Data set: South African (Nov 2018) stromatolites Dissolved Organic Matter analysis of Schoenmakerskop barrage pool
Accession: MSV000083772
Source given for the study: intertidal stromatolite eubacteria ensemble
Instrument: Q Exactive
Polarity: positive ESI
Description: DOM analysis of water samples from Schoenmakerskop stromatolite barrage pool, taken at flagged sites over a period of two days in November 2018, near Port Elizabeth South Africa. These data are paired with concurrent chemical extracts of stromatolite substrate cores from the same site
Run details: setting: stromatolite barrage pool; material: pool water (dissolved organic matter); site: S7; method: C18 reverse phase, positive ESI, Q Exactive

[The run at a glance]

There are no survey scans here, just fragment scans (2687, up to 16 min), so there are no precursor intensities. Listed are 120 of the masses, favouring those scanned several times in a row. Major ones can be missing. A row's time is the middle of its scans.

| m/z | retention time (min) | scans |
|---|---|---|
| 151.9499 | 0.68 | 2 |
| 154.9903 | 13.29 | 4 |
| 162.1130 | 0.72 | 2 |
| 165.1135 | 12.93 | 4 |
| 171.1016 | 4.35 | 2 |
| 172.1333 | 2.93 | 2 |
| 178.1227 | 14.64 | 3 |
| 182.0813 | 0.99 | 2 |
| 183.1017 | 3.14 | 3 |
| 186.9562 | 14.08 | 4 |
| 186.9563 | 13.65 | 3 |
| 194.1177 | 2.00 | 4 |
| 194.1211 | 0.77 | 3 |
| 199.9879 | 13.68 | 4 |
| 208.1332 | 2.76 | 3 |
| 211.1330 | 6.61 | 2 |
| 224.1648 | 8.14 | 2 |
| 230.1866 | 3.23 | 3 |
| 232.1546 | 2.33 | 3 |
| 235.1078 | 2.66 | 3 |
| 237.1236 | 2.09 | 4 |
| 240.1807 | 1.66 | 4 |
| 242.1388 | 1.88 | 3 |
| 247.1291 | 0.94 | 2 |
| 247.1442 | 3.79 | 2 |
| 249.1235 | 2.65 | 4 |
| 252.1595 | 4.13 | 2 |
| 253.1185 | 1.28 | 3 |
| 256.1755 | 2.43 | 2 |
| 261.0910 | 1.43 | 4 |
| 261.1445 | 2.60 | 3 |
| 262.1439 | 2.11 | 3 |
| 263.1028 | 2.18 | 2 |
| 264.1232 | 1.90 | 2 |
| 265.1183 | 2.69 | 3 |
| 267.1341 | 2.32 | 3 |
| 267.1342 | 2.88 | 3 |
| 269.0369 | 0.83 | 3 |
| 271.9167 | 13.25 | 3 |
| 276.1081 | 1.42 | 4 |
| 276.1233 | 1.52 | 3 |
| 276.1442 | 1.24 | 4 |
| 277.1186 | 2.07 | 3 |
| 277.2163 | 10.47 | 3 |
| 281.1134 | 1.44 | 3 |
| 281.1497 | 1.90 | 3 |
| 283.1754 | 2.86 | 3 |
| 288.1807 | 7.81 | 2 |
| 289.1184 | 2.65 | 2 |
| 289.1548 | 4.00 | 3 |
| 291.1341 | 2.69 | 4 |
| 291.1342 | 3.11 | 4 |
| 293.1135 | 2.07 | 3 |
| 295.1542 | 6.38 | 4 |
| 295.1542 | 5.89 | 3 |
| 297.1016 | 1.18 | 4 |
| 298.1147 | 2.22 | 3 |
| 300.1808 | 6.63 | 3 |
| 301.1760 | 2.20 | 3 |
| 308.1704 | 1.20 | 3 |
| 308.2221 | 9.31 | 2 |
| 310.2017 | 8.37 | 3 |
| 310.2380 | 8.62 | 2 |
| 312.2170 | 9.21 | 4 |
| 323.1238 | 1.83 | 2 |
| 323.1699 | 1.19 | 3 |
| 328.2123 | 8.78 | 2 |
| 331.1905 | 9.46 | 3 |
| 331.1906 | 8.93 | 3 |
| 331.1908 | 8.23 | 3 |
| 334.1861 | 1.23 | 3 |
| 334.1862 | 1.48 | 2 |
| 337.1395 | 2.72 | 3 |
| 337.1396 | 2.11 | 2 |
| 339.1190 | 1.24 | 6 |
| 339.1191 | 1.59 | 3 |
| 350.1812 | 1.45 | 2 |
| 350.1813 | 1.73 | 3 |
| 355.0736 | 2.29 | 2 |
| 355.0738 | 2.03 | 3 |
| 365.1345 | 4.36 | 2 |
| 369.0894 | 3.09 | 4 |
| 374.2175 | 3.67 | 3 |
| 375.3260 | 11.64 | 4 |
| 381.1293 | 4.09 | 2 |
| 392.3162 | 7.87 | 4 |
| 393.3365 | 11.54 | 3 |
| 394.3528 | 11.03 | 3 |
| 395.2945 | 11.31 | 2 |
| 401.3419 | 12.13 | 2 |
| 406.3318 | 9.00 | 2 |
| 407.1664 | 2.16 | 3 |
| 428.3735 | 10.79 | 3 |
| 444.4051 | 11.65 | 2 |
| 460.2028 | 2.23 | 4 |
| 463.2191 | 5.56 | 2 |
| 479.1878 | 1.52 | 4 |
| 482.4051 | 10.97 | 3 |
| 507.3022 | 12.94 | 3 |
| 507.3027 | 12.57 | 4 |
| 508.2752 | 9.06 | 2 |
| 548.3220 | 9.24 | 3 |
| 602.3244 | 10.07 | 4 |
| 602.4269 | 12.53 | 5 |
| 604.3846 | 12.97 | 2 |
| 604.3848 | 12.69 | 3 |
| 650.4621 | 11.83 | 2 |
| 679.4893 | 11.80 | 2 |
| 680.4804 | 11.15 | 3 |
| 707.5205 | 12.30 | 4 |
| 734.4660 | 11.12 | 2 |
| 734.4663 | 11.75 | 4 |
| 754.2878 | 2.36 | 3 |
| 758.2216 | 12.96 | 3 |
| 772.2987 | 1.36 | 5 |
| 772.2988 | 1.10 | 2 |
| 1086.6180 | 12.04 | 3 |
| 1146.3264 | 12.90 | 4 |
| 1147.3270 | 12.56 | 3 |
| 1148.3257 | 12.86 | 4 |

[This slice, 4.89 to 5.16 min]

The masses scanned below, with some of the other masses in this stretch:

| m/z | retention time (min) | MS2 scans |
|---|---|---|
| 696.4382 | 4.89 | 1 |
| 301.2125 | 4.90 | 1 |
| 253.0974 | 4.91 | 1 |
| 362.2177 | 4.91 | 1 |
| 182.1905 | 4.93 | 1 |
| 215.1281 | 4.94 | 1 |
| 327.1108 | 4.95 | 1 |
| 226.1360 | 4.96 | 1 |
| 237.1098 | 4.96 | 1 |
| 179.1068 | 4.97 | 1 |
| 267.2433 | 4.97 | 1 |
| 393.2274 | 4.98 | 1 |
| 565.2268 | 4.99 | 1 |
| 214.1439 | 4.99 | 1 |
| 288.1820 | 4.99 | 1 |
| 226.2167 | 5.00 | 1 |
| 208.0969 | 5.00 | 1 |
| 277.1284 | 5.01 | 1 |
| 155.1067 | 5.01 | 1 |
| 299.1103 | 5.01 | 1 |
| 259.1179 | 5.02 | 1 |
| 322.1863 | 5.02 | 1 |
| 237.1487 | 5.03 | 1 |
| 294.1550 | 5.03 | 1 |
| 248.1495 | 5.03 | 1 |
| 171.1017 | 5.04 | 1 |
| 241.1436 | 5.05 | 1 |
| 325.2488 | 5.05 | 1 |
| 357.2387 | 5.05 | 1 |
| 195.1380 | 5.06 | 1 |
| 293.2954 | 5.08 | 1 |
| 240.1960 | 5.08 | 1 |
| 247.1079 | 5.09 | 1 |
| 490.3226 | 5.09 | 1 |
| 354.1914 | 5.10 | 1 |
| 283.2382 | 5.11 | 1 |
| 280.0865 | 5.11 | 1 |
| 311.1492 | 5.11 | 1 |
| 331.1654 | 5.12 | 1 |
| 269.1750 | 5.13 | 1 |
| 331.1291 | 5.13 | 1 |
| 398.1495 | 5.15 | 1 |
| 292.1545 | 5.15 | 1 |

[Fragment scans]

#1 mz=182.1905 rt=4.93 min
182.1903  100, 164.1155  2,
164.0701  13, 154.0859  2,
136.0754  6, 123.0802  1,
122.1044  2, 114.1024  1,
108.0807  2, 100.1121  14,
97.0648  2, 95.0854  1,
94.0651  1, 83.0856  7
Composition C12H24N+; not identified further.

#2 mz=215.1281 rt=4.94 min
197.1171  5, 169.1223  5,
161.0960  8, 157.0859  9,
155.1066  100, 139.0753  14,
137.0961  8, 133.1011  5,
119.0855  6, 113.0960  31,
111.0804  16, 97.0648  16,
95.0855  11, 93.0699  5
Composition C11H19O4+; not identified further. Confidence 1.00. Class: Keto acids and derivatives.
Peak assignments:
  93.0699 C7H9+ (C4H10O4 lost)
  95.0855 C7H11+ (C4H8O4 lost)
  97.0648 C6H9O+ (C5H10O3 lost)
  111.0804 C7H11O+ (C4H8O3 lost)
  113.0960 C7H13O+ (C4H6O3 lost)
  119.0855 C9H11+
  137.0961 C9H13O+ (C2H6O3 lost)
  139.0753 C8H11O2+ (C3H8O2 lost)
  155.1066 C9H15O2+ (C2H4O2 lost)
  157.0859 C8H13O3+ (C3H6O lost)
  161.0960 C11H13O+ (3 H2O lost)
  169.1223 C10H17O2+ (CH2O2 lost)
  197.1171 C11H17O3+ (H2O lost)

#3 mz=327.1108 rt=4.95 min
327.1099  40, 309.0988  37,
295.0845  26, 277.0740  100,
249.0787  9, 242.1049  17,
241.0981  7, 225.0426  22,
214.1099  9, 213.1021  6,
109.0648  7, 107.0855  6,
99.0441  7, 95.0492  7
C15H20ClN2O4+; most likely C15H19ClN2O4 as [M+H]+. No structure assigned. Confidence 0.79.
Peak assignments:
  95.0492 C6H7O+
  99.0441 C5H7O2+
  107.0855 C8H11+
  109.0648 C7H9O+
  213.1021 C13H13N2O+
  225.0426 C10H10ClN2O2+ (C5H10O2 lost)
  242.1049 C14H14N2O2+•
  249.0787 C13H14ClN2O+ (C2H6O3 lost)
  277.0740 C14H14ClN2O2+
  295.0845 C14H16ClN2O3+ (CH4O lost)
  327.1099 C15H20ClN2O4+ precursor

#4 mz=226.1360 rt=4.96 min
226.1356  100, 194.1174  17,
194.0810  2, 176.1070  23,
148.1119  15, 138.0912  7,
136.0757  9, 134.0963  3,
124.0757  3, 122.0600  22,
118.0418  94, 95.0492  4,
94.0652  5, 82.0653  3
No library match. No confident formula. By mass alone: 148.1119 C10H14N+.

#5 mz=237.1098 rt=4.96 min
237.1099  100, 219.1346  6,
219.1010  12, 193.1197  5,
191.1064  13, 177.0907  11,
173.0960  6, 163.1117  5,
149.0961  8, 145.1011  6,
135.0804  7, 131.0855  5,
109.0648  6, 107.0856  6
Best ion formula, uncertain: C11H18NaO4+. Confidence 0.55.
Peak assignments:
  107.0856 C8H11+ (C3H7NaO4 lost)
  109.0648 C7H9O+ (C4H9NaO3 lost)
  131.0855 C10H11+
  149.0961 C10H13O+
  163.1117 C11H15O+
  177.0907 C11H13O2+
  193.1197 C10H18NaO2+ (CO2 lost)
  237.1099 C11H18NaO4+ precursor

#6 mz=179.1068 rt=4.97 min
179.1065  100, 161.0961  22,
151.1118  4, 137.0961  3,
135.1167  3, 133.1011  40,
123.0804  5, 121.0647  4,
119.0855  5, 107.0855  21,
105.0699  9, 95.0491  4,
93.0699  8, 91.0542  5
Composition C11H15O2+; not identified further. Possibly formed in the source. Confidence 1.00.
Peak assignments:
  91.0542 C7H7+ (C4H8O2 lost)
  93.0699 C7H9+ (C4H6O2 lost)
  95.0491 C6H7O+ (C5H8O lost)
  105.0699 C8H9+ (C3H6O2 lost)
  107.0855 C8H11+ (C3H4O2 lost)
  119.0855 C9H11+ (C2H4O2 lost)
  121.0647 C8H9O+ (C3H6O lost)
  135.1167 C10H15+ (CO2 lost)
  137.0961 C9H13O+ (C2H2O lost)
  151.1118 C10H15O+ (CO lost)
  161.0961 C11H13O+ (H2O lost)
  179.1065 C11H15O2+ precursor

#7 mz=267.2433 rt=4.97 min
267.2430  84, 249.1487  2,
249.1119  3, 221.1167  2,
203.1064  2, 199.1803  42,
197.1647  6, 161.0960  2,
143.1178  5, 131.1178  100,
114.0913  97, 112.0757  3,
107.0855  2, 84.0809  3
C16H31N2O+; most likely C16H30N2O as [M+H]+. No structure assigned. Confidence 0.99.
Peak assignments:
  114.0913 C6H12NO+ (C10H19N lost)
  131.1178 C6H15N2O+ (C10H16 lost)
  143.1178 C7H15N2O+ (C9H16 lost)
  197.1647 C11H21N2O+ (C5H10 lost)
  199.1803 C11H23N2O+ (C5H8 lost)
  267.2430 C16H31N2O+ precursor

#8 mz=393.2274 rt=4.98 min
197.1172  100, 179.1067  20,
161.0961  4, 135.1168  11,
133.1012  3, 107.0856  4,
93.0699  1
Composition C22H33O6+; not identified further. Confidence 1.00.
Peak assignments:
  135.1168 C10H15+
  161.0961 C11H13O+
  179.1067 C11H15O2+
  197.1172 C11H17O3+ (C11H16O3 lost)

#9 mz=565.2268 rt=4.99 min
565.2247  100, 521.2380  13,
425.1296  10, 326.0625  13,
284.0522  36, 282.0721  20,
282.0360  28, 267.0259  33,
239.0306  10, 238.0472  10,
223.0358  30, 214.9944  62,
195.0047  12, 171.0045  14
Best ion formula, uncertain: C25H37N6O5S2+. Confidence 0.61.
Peak assignments:
  195.0047 C8H7N2S2+
  238.0472 C10H12N3S2+
  282.0360 C11H12N3O2S2+
  282.0721 C12H16N3OS2+
  326.0625 C13H16N3O3S2+
  425.1296 C18H25N4O4S2+ (C7H12N2O lost)
  521.2380 C24H37N6O3S2+ (CO2 lost)
  565.2247 C25H37N6O5S2+ precursor

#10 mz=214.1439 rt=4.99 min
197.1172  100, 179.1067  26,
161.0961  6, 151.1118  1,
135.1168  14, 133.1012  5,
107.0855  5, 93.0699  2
Likely Loliolide, CC1(C)CC(O)CC2(C)OC(=O)C=C12 (C11H16O3, [M+NH4]+). Confidence 0.77.
Peak assignments:
  107.0855 C8H11+ (C3H9NO3 lost)
  135.1168 C10H15+ (CH5NO3 lost)
  161.0961 C11H13O+ (2 H2O + NH3 lost)
  179.1067 C11H15O2+ (H2O + NH3 lost)
  197.1172 C11H17O3+ (NH3 lost)
Candidates for C11H16O3 [M+NH4]+, with the chance of each:
  Loliolide, CC1(C)CC(O)CC2(C)OC(=O)C=C12 (0.77)
  8-hydroxy-5,5-dimethyl-4-oxatricyclo[5.2.1.02,6]decan-3-one, CC1(C)OC(=O)C2C3CC(O)C(C3)C21 (0.07)
  not listed (0.16)

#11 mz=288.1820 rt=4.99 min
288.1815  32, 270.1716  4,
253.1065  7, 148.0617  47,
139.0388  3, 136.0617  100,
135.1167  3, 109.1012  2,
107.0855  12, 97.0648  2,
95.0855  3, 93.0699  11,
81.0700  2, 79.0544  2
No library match. Tentative formulas, best first: C15H22N5O+ 0.87. Top candidate: [M+H]+ of C15H21N5O. Assuming C15H22N5O+: assigned product ions: 148.0617 C6H6N5+, 136.0617 C5H6N5+, 107.0855 C8H11+, 93.0699 C7H9+.

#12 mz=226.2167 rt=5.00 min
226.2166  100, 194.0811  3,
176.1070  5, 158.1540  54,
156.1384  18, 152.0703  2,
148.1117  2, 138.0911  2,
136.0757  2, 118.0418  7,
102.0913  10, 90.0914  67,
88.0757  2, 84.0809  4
Composition C14H28NO+; not identified further. Confidence 0.99.
Peak assignments:
  84.0809 C5H10N+ (C9H18O lost)
  90.0914 C4H12NO+ (C10H16 lost)
  102.0913 C5H12NO+ (C9H16 lost)
  156.1384 C9H18NO+ (C5H10 lost)
  158.1540 C9H20NO+ (C5H8 lost)
  226.2166 C14H28NO+ precursor

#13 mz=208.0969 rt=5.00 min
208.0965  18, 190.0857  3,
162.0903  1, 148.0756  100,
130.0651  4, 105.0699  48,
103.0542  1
C11H14NO3+; most likely C11H13NO3 as [M+H]+. No structure assigned. Confidence 0.91.
Peak assignments:
  105.0699 C8H9+ (C3H5NO3 lost)
  148.0756 C9H10NO+ (C2H4O2 lost)
  208.0965 C11H14NO3+ precursor
Candidates for C11H13NO3 [M+H]+, with the chance of each:
  methyl 2-oxo-2-(2-phenylethylamino)acetate, COC(=O)C(=O)NCCc1ccccc1 (0.22)
  3-oxo-3-(2-phenylethylamino)propanoic acid, O=C(O)CC(=O)NCCc1ccccc1 (in silico) (0.14)
  not listed (0.64)

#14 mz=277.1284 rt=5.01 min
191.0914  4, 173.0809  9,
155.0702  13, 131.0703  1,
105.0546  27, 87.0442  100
[M+H]+ of C12H20O7; best candidate, uncertain: 3R-[3R-(3R-Hydroxybutyryloxy)-butyryloxy)buteric acid, CC(O)CC(=O)OC(C)CC(=O)OC(C)CC(=O)O. Confidence 0.54.
Peak assignments:
  87.0442 C4H7O2+ (C8H14O5 lost)
  105.0546 C4H9O3+ (C8H12O4 lost)
  155.0702 C8H11O3+ (C4H10O4 lost)
  173.0809 C8H13O4+ (C4H8O3 lost)
Candidates for C12H20O7 [M+H]+, with the chance of each:
  3R-[3R-(3R-Hydroxybutyryloxy)-butyryloxy)buteric acid, CC(O)CC(=O)OC(C)CC(=O)OC(C)CC(=O)O (0.54)
  not listed (0.46)

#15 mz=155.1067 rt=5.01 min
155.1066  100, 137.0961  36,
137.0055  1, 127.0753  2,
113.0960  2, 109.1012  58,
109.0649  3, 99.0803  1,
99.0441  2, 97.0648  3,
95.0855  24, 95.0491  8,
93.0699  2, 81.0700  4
C9H15O2+; most likely C9H14O2 as [M+H]+. No structure assigned. Confidence 0.96.
Peak assignments:
  81.0700 C6H9+ (C3H6O2 lost)
  95.0491 C6H7O+ (C3H8O lost)
  95.0855 C7H11+ (C2H4O2 lost)
  97.0648 C6H9O+ (C3H6O lost)
  109.0649 C7H9O+ (C2H6O lost)
  109.1012 C8H13+ (CH2O2 lost)
  137.0961 C9H13O+ (H2O lost)
  155.1066 C9H15O2+ precursor
Candidates for C9H14O2 [M+H]+, with the chance of each:
  2-nonen-4-olide, CCCCCC1C=CC(=O)O1 (0.43)
  2-butan-2-yl-2,3-dihydropyran-6-one, CCC(C)C1CC=CC(=O)O1 (0.05)
  2-butyl-3-methyl-2H-furan-5-one, CCCCC1OC(=O)C=C1C (0.03)
  not listed (0.49)

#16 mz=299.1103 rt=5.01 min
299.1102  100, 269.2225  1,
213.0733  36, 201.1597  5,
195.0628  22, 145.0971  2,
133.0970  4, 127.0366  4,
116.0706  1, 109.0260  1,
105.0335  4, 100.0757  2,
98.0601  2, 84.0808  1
Elutes with scan 14, and the two masses fit one molecule, C12H20O7, as [M+H]+ there and [M+Na]+ here. [M+Na]+ of C12H20O7; best candidate, uncertain: 3R-[3R-(3R-Hydroxybutyryloxy)-butyryloxy)buteric acid, CC(O)CC(=O)OC(C)CC(=O)OC(C)CC(=O)O. Confidence 0.68.
Peak assignments:
  105.0335 C7H5O+
  127.0366 C4H8NaO3+ (C8H12O4 lost)
  195.0628 C8H12NaO4+ (C4H8O3 lost)
  213.0733 C8H14NaO5+ (C4H6O2 lost)
  299.1102 C12H20NaO7+ precursor
Candidates for C12H20O7 [M+Na]+, with the chance of each:
  3R-[3R-(3R-Hydroxybutyryloxy)-butyryloxy)buteric acid, CC(O)CC(=O)OC(C)CC(=O)OC(C)CC(=O)O (0.68)
  not listed (0.32)

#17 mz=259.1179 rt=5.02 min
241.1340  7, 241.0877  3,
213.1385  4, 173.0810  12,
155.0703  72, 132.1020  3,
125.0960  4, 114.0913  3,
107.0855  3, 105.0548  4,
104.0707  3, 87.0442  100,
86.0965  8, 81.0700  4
Best ion formula, uncertain: C12H19O6+. Confidence 0.51.
Peak assignments:
  87.0442 C4H7O2+ (C8H12O4 lost)
  105.0548 C4H9O3+ (C8H10O3 lost)
  155.0703 C8H11O3+ (C4H8O3 lost)
  173.0810 C8H13O4+ (C4H6O2 lost)
Candidates for C12H18O6 [M+H]+, with the chance of each:
  4,8,12-trimethyl-1,5,9-trioxacyclododecane-2,6,10-trione, CC1CC(=O)OC(C)CC(=O)OC(C)CC(=O)O1 (0.10)
  CC(=O)C1(C)CC2(O)OC(C)(C(C)=O)OC2(C)O1 (0.09)
  not listed (0.81)

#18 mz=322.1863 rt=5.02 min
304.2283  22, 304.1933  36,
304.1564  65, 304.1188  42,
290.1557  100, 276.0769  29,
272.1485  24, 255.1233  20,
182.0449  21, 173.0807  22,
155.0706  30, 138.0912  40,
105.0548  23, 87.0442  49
Best ion formula, uncertain: C14H28NO7+. This spectrum alone may not be enough to confirm it.

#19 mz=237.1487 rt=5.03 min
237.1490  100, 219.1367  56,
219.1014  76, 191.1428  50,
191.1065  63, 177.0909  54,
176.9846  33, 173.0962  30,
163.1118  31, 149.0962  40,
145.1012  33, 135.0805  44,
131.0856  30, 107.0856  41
Composition C14H21O3+; not identified further. Confidence 1.00.
Peak assignments:
  107.0856 C8H11+ (C6H10O3 lost)
  131.0856 C10H11+ (C4H10O3 lost)
  149.0962 C10H13O+ (C4H8O2 lost)
  163.1118 C11H15O+ (C3H6O2 lost)
  173.0962 C12H13O+
  177.0909 C11H13O2+ (C3H8O lost)
  191.1065 C12H15O2+ (C2H6O lost)
  191.1428 C13H19O+ (CH2O2 lost)
  237.1490 C14H21O3+ precursor

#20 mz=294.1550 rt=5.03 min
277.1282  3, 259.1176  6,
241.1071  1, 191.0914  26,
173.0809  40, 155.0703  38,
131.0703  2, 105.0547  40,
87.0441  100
Elutes with scan 14, and together they fit one molecule, C12H20O7, as [M+H]+ there and [M+NH4]+ here. [M+NH4]+ of C12H20O7; best candidate, uncertain: 3R-[3R-(3R-Hydroxybutyryloxy)-butyryloxy)buteric acid, CC(O)CC(=O)OC(C)CC(=O)OC(C)CC(=O)O. Confidence 0.70. Class: Carboxylic acids and derivatives.
Peak assignments:
  87.0441 C4H7O2+
  105.0547 C4H9O3+ (C8H15NO4 lost)
  155.0703 C8H11O3+
  173.0809 C8H13O4+ (C4H11NO3 lost)
  191.0914 C8H15O5+ (C4H9NO2 lost)
  259.1176 C12H19O6+ (H2O + NH3 lost)
Candidates for C12H20O7 [M+NH4]+, with the chance of each:
  3R-[3R-(3R-Hydroxybutyryloxy)-butyryloxy)buteric acid, CC(O)CC(=O)OC(C)CC(=O)OC(C)CC(=O)O (0.70)
  not listed (0.30)

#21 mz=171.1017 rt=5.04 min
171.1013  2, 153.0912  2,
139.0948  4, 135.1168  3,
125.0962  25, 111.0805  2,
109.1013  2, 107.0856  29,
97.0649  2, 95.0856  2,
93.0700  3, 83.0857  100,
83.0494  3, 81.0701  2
Composition C9H15O3+; not identified further. Confidence 1.00. Class: Lactones.
Peak assignments:
  83.0857 C6H11+ (C3H4O3 lost)
  107.0856 C8H11+ (CH2O2 + H2O lost)
  125.0962 C8H13O+ (CH2O2 lost)
  171.1013 C9H15O3+ precursor

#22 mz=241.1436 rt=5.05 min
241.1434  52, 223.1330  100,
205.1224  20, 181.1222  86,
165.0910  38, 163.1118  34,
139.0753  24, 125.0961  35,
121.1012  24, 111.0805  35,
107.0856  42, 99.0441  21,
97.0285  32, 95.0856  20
C13H21O4+; most likely C13H20O4 as [M+H]+. No structure assigned. Confidence 0.95.
Peak assignments:
  95.0856 C7H11+ (C6H10O4 lost)
  97.0285 C5H5O2+ (C8H16O2 lost)
  99.0441 C5H7O2+ (C8H14O2 lost)
  107.0856 C8H11+ (C5H10O4 lost)
  111.0805 C7H11O+ (C6H10O3 lost)
  125.0961 C8H13O+ (C5H8O3 lost)
  139.0753 C8H11O2+ (C5H10O2 lost)
  163.1118 C11H15O+ (C2H6O3 lost)
  165.0910 C10H13O2+ (C3H8O2 lost)
  181.1222 C11H17O2+ (C2H4O2 lost)
  205.1224 C13H17O2+ (2 H2O lost)
  223.1330 C13H19O3+ (H2O lost)
  241.1434 C13H21O4+ precursor

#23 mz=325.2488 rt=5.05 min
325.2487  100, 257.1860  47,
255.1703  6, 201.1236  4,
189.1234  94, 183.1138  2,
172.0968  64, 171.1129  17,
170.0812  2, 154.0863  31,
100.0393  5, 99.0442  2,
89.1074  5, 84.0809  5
C18H33N2O3+; most likely C18H32N2O3 as [M+H]+. No structure assigned. Confidence 0.82.
Peak assignments:
  84.0809 C5H10N+
  89.1074 C4H13N2+
  100.0393 C4H6NO2+
  154.0863 C8H12NO2+ (C10H21NO lost)
  171.1129 C8H15N2O2+ (C10H18O lost)
  172.0968 C8H14NO3+ (C10H19N lost)
  189.1234 C8H17N2O3+ (C10H16 lost)
  255.1703 C13H23N2O3+ (C5H10 lost)
  257.1860 C13H25N2O3+ (C5H8 lost)
  325.2487 C18H33N2O3+ precursor

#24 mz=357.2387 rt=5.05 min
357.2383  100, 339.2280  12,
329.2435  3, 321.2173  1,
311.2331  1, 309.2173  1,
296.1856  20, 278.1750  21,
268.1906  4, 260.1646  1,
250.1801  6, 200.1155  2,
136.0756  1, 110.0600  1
Composition C18H33N2O5+; not identified further. Confidence 1.00.
Peak assignments:
  110.0600 C6H8NO+
  136.0756 C8H10NO+
  250.1801 C15H24NO2+ (C3H9NO3 lost)
  260.1646 C16H22NO2+
  268.1906 C15H26NO3+ (C3H7NO2 lost)
  278.1750 C16H24NO3+
  296.1856 C16H26NO4+ (C2H7NO lost)
  309.2173 C17H29N2O3+ (CH4O2 lost)
  321.2173 C18H29N2O3+ (2 H2O lost)
  329.2435 C17H33N2O4+ (CO lost)
  339.2280 C18H31N2O4+ (H2O lost)
  357.2383 C18H33N2O5+ precursor

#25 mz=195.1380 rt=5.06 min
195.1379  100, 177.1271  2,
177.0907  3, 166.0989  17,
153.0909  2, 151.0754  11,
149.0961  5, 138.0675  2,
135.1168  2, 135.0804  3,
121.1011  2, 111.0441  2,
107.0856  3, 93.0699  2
Composition C12H19O2+; not identified further. Confidence 1.00.
Peak assignments:
  93.0699 C7H9+ (C5H10O2 lost)
  107.0856 C8H11+ (C4H8O2 lost)
  111.0441 C6H7O2+ (C6H12 lost)
  135.1168 C10H15+ (C2H4O2 lost)
  138.0675 C8H10O2+•
  149.0961 C10H13O+ (C2H6O lost)
  151.0754 C9H11O2+ (C3H8 lost)
  153.0909 C9H13O2+ (C3H6 lost)
  166.0989 C10H14O2+•
  177.1271 C12H17O+ (H2O lost)
  195.1379 C12H19O2+ precursor

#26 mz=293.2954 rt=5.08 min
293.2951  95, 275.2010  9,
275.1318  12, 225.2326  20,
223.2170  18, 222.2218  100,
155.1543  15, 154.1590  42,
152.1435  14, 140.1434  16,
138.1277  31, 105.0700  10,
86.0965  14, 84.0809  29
Composition C19H37N2+; not identified further. Confidence 1.00.
Peak assignments:
  84.0809 C5H10N+
  86.0965 C5H12N+
  105.0700 C8H9+
  138.1277 C9H16N+ (C10H21N lost)
  140.1434 C9H18N+ (C10H19N lost)
  152.1435 C10H18N+ (C9H19N lost)
  154.1590 C10H20N+ (C9H17N lost)
  155.1543 C9H19N2+ (C10H18 lost)
  222.2218 C15H28N+ (C4H9N lost)
  223.2170 C14H27N2+ (C5H10 lost)
  225.2326 C14H29N2+ (C5H8 lost)
  293.2951 C19H37N2+ precursor

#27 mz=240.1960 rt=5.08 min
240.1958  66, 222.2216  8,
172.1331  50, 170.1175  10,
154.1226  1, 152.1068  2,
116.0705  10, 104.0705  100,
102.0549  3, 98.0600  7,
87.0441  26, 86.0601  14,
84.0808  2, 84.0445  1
Best ion formula, uncertain: C14H26NO2+. Confidence 0.85.
Peak assignments:
  86.0601 C4H8NO+ (C10H18O lost)
  87.0441 C4H7O2+ (C10H19N lost)
  98.0600 C5H8NO+ (C9H18O lost)
  104.0705 C4H10NO2+ (C10H16 lost)
  116.0705 C5H10NO2+ (C9H16 lost)
  170.1175 C9H16NO2+ (C5H10 lost)
  172.1331 C9H18NO2+ (C5H8 lost)
  240.1958 C14H26NO2+ precursor

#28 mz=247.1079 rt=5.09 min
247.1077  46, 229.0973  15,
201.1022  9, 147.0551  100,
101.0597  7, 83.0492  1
C13H15N2O3+; most likely C13H14N2O3 as [M+H]+. No structure assigned. Confidence 0.98.
Peak assignments:
  101.0597 C5H9O2+ (C8H6N2O lost)
  147.0551 C8H7N2O+ (C5H8O2 lost)
  201.1022 C12H13N2O+ (CH2O2 lost)
  229.0973 C13H13N2O2+ (H2O lost)
  247.1077 C13H15N2O3+ precursor
Candidates for C13H14N2O3 [M+H]+, with the chance of each:
  5-(4-oxoquinazolin-3-yl)pentanoic acid, O=C(O)CCCCn1cnc2ccccc2c1=O (0.06)
  2,2-dimethyl-3-(4-oxoquinazolin-3-yl)propanoic acid, CC(C)(Cn1cnc2ccccc2c1=O)C(=O)O (0.04)
  not listed (0.90)

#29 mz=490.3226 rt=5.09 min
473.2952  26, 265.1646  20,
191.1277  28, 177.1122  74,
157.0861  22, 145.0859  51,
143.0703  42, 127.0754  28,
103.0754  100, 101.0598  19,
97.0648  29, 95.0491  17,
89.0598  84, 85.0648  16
C21H48NO11+; most likely C21H44O11 as [M+NH4]+. No structure assigned. Confidence 0.99. Class: Organooxygen compounds.
Peak assignments:
  85.0648 C5H9O+
  89.0598 C4H9O2+
  95.0491 C6H7O+
  97.0648 C6H9O+
  101.0598 C5H9O2+
  103.0754 C5H11O2+
  127.0754 C7H11O2+
  143.0703 C7H11O3+
  157.0861 C8H13O3+
  177.1122 C8H17O4+
  191.1277 C9H19O4+
  265.1646 C12H25O6+
  473.2952 C21H45O11+ (NH3 lost)

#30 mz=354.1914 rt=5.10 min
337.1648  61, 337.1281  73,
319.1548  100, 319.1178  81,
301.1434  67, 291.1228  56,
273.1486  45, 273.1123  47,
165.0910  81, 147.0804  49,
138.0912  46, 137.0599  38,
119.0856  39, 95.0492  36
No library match. No confident formula. Losses from the precursor: NH3 to 337.1648, H2O + NH3 to 319.1548. By mass alone: 138.0912 C8H12NO+, 137.0599 C8H9O2+, 119.0856 C9H11+, 95.0492 C6H7O+.

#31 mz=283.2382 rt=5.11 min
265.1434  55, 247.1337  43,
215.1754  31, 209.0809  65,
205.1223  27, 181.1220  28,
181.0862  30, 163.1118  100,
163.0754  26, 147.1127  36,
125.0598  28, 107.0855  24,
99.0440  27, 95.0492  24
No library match. No confident formula. Losses from the precursor: C5H8 to 215.1754. By mass alone: 147.1127 C6H15N2O2+, 125.0598 C7H9O2+, 107.0855 C8H11+, 99.0440 C5H7O2+, 95.0492 C6H7O+.

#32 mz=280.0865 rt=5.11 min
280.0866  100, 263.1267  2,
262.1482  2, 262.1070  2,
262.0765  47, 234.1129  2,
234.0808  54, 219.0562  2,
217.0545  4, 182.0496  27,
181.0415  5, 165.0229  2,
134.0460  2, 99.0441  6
C11H14N5O2S+; most likely C11H13N5O2S as [M+H]+. No structure assigned. Confidence 0.97. Class: Imidazopyrimidines.
Peak assignments:
  99.0441 C5H7O2+ (C6H7N5S lost)
  134.0460 C5H4N5+ (C6H10O2S lost)
  165.0229 C6H5N4S+ (C5H9NO2 lost)
  182.0496 C6H8N5S+ (C5H6O2 lost)
  217.0545 C10H9N4S+ (CH5NO2 lost)
  234.0808 C10H12N5S+ (CH2O2 lost)
  262.0765 C11H12N5OS+ (H2O lost)
  280.0866 C11H14N5O2S+ precursor
Candidates for C11H13N5O2S [M+H]+, with the chance of each:
  CSc1nc(NCC=C(C)C(=O)O)c2[nH]cnc2n1 (in silico) (0.22)
  not listed (0.78)

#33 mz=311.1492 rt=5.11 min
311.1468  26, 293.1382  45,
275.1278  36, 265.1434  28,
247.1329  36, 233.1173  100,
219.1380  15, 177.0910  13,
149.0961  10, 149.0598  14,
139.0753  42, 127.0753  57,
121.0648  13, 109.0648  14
C16H23O6+; most likely C16H22O6 as [M+H]+. No structure assigned. Confidence 0.93.
Peak assignments:
  109.0648 C7H9O+
  121.0648 C8H9O+ (C8H14O5 lost)
  127.0753 C7H11O2+ (C9H12O4 lost)
  139.0753 C8H11O2+ (C8H12O4 lost)
  149.0598 C9H9O2+ (C7H14O4 lost)
  149.0961 C10H13O+ (C6H10O5 lost)
  177.0910 C11H13O2+ (C5H10O4 lost)
  219.1380 C14H19O2+ (C2H4O4 lost)
  233.1173 C14H17O3+ (C2H6O3 lost)
  247.1329 C15H19O3+ (CH2O2 + H2O lost)
  265.1434 C15H21O4+ (CH2O2 lost)
  275.1278 C16H19O4+ (2 H2O lost)
  293.1382 C16H21O5+ (H2O lost)
  311.1468 C16H23O6+ precursor

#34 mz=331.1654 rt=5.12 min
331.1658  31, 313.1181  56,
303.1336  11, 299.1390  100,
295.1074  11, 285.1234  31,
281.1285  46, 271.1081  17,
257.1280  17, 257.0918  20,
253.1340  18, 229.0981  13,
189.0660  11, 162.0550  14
C18H23N2O4+; most likely C18H22N2O4 as [M+H]+. No structure assigned. Confidence 0.77.
Peak assignments:
  162.0550 C9H8NO2+ (C9H15NO2 lost)
  189.0660 C10H9N2O2+ (C8H14O2 lost)
  229.0981 C13H13N2O2+ (C5H10O2 lost)
  253.1340 C16H17N2O+ (C2H6O3 lost)
  257.0918 C14H13N2O3+ (C4H10O lost)
  257.1280 C15H17N2O2+ (C3H6O2 lost)
  271.1081 C15H15N2O3+ (C3H8O lost)
  281.1285 C17H17N2O2+
  285.1234 C16H17N2O3+ (C2H6O lost)
  299.1390 C17H19N2O3+ (CH4O lost)
  303.1336 C16H19N2O4+ (C2H4 lost)
  331.1658 C18H23N2O4+ precursor

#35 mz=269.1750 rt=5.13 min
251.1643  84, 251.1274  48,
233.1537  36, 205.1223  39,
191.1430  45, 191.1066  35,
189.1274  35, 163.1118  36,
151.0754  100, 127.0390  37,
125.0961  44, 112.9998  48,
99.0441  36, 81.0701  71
Composition C15H25O4+; not identified further. Confidence 0.99.
Peak assignments:
  81.0701 C6H9+ (C9H16O4 lost)
  99.0441 C5H7O2+ (C10H18O2 lost)
  125.0961 C8H13O+ (C7H12O3 lost)
  127.0390 C6H7O3+ (C9H18O lost)
  151.0754 C9H11O2+ (C6H14O2 lost)
  163.1118 C11H15O+ (C4H10O3 lost)
  189.1274 C13H17O+
  191.1066 C12H15O2+
  191.1430 C13H19O+ (C2H6O3 lost)
  205.1223 C13H17O2+
  233.1537 C15H21O2+ (2 H2O lost)
  251.1643 C15H23O3+ (H2O lost)

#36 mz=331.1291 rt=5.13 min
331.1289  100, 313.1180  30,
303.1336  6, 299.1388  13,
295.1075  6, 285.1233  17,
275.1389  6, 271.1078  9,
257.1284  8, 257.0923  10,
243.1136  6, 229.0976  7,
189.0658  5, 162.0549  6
Composition C17H19N2O5+; not identified further. Confidence 0.99.
Peak assignments:
  162.0549 C9H8NO2+ (C8H11NO3 lost)
  189.0658 C10H9N2O2+ (C7H10O3 lost)
  229.0976 C13H13N2O2+ (C4H6O3 lost)
  243.1136 C14H15N2O2+ (C3H4O3 lost)
  257.0923 C14H13N2O3+ (C3H6O2 lost)
  257.1284 C15H17N2O2+ (C2H2O3 lost)
  271.1078 C15H15N2O3+ (C2H4O2 lost)
  275.1389 C15H19N2O3+ (C2O2 lost)
  285.1233 C16H17N2O3+ (CH2O2 lost)
  295.1075 C17H15N2O3+ (2 H2O lost)
  303.1336 C16H19N2O4+ (CO lost)
  313.1180 C17H17N2O4+ (H2O lost)
  331.1289 C17H19N2O5+ precursor

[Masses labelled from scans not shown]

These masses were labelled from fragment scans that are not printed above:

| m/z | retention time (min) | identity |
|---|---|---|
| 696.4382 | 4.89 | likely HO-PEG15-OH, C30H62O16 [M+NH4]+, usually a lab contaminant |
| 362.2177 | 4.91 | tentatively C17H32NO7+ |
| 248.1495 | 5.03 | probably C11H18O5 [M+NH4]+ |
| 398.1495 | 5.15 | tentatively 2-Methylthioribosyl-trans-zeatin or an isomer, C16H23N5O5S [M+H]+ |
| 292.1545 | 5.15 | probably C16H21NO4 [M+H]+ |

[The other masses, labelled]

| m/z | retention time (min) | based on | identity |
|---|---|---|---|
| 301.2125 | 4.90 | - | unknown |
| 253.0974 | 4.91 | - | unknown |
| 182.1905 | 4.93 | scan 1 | probably C12H24N+ |
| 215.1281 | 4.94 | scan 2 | C11H19O4+ |
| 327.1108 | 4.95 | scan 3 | probably C15H19ClN2O4 [M+H]+ |
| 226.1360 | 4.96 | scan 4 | unknown |
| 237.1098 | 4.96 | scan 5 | tentatively C11H18NaO4+ |
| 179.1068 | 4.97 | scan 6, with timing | probably [M+H-H2O]+ of the molecule that gives 214.1439 (likely Loliolide) |
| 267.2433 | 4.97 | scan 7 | probably C16H30N2O [M+H]+ |
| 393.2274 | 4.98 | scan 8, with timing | probably [2M+H]+ of the molecule that gives 214.1439 (likely Loliolide) |
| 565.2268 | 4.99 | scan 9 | tentatively C25H37N6O5S2+ |
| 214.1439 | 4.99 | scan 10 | likely Loliolide, C11H16O3 [M+NH4]+ |
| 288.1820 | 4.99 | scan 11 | unknown |
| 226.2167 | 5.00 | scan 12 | C14H28NO+ |
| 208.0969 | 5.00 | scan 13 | probably C11H13NO3 [M+H]+ |
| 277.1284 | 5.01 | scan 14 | tentatively 3R-[3R-(3R-Hydroxybutyryloxy)-butyryloxy)buteric acid, C12H20O7 [M+H]+ |
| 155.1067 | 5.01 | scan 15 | probably C9H14O2 [M+H]+ |
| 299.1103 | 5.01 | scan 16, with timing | probably [M+Na]+ of the molecule that gives 277.1284 (C12H20O7) |
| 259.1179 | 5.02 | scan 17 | tentatively C12H19O6+ |
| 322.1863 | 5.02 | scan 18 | tentatively C14H28NO7+ |
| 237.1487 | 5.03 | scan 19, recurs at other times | C14H21O3+ (perhaps background, or a peak's tail) |
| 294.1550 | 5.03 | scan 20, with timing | probably [M+NH4]+ of the molecule that gives 277.1284 (C12H20O7) |
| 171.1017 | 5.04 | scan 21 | C9H15O3+ |
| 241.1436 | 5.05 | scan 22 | probably C13H20O4 [M+H]+ |
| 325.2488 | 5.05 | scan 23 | probably C18H32N2O3 [M+H]+ |
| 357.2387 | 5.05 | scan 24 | C18H33N2O5+ |
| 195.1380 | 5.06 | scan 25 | C12H19O2+ |
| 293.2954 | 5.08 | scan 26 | C19H37N2+ |
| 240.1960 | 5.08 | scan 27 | tentatively C14H26NO2+ |
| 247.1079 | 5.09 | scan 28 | probably C13H14N2O3 [M+H]+ |
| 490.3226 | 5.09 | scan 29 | probably C21H44O11 [M+NH4]+ |
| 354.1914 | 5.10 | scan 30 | unknown |
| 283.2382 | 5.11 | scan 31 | unknown |
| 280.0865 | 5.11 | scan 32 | probably C11H13N5O2S [M+H]+ |
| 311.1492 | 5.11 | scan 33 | probably C16H22O6 [M+H]+ |
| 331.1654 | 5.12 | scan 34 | probably C18H22N2O4 [M+H]+ |
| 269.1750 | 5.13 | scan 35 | C15H25O4+ |
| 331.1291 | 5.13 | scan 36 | C17H19N2O5+ |

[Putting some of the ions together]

- At 4.99 min, 3 masses probably come from one molecule, likely Loliolide (C11H16O3): 214.1439 [M+NH4]+, 179.1068 [M+H-H2O]+ and 393.2274 [2M+H]+.
- At 5.01 min, 3 masses probably come from one molecule, tentatively 3R-[3R-(3R-Hydroxybutyryloxy)-butyryloxy)buteric acid (C12H20O7): 277.1284 [M+H]+, 299.1103 [M+Na]+ and 294.1550 [M+NH4]+.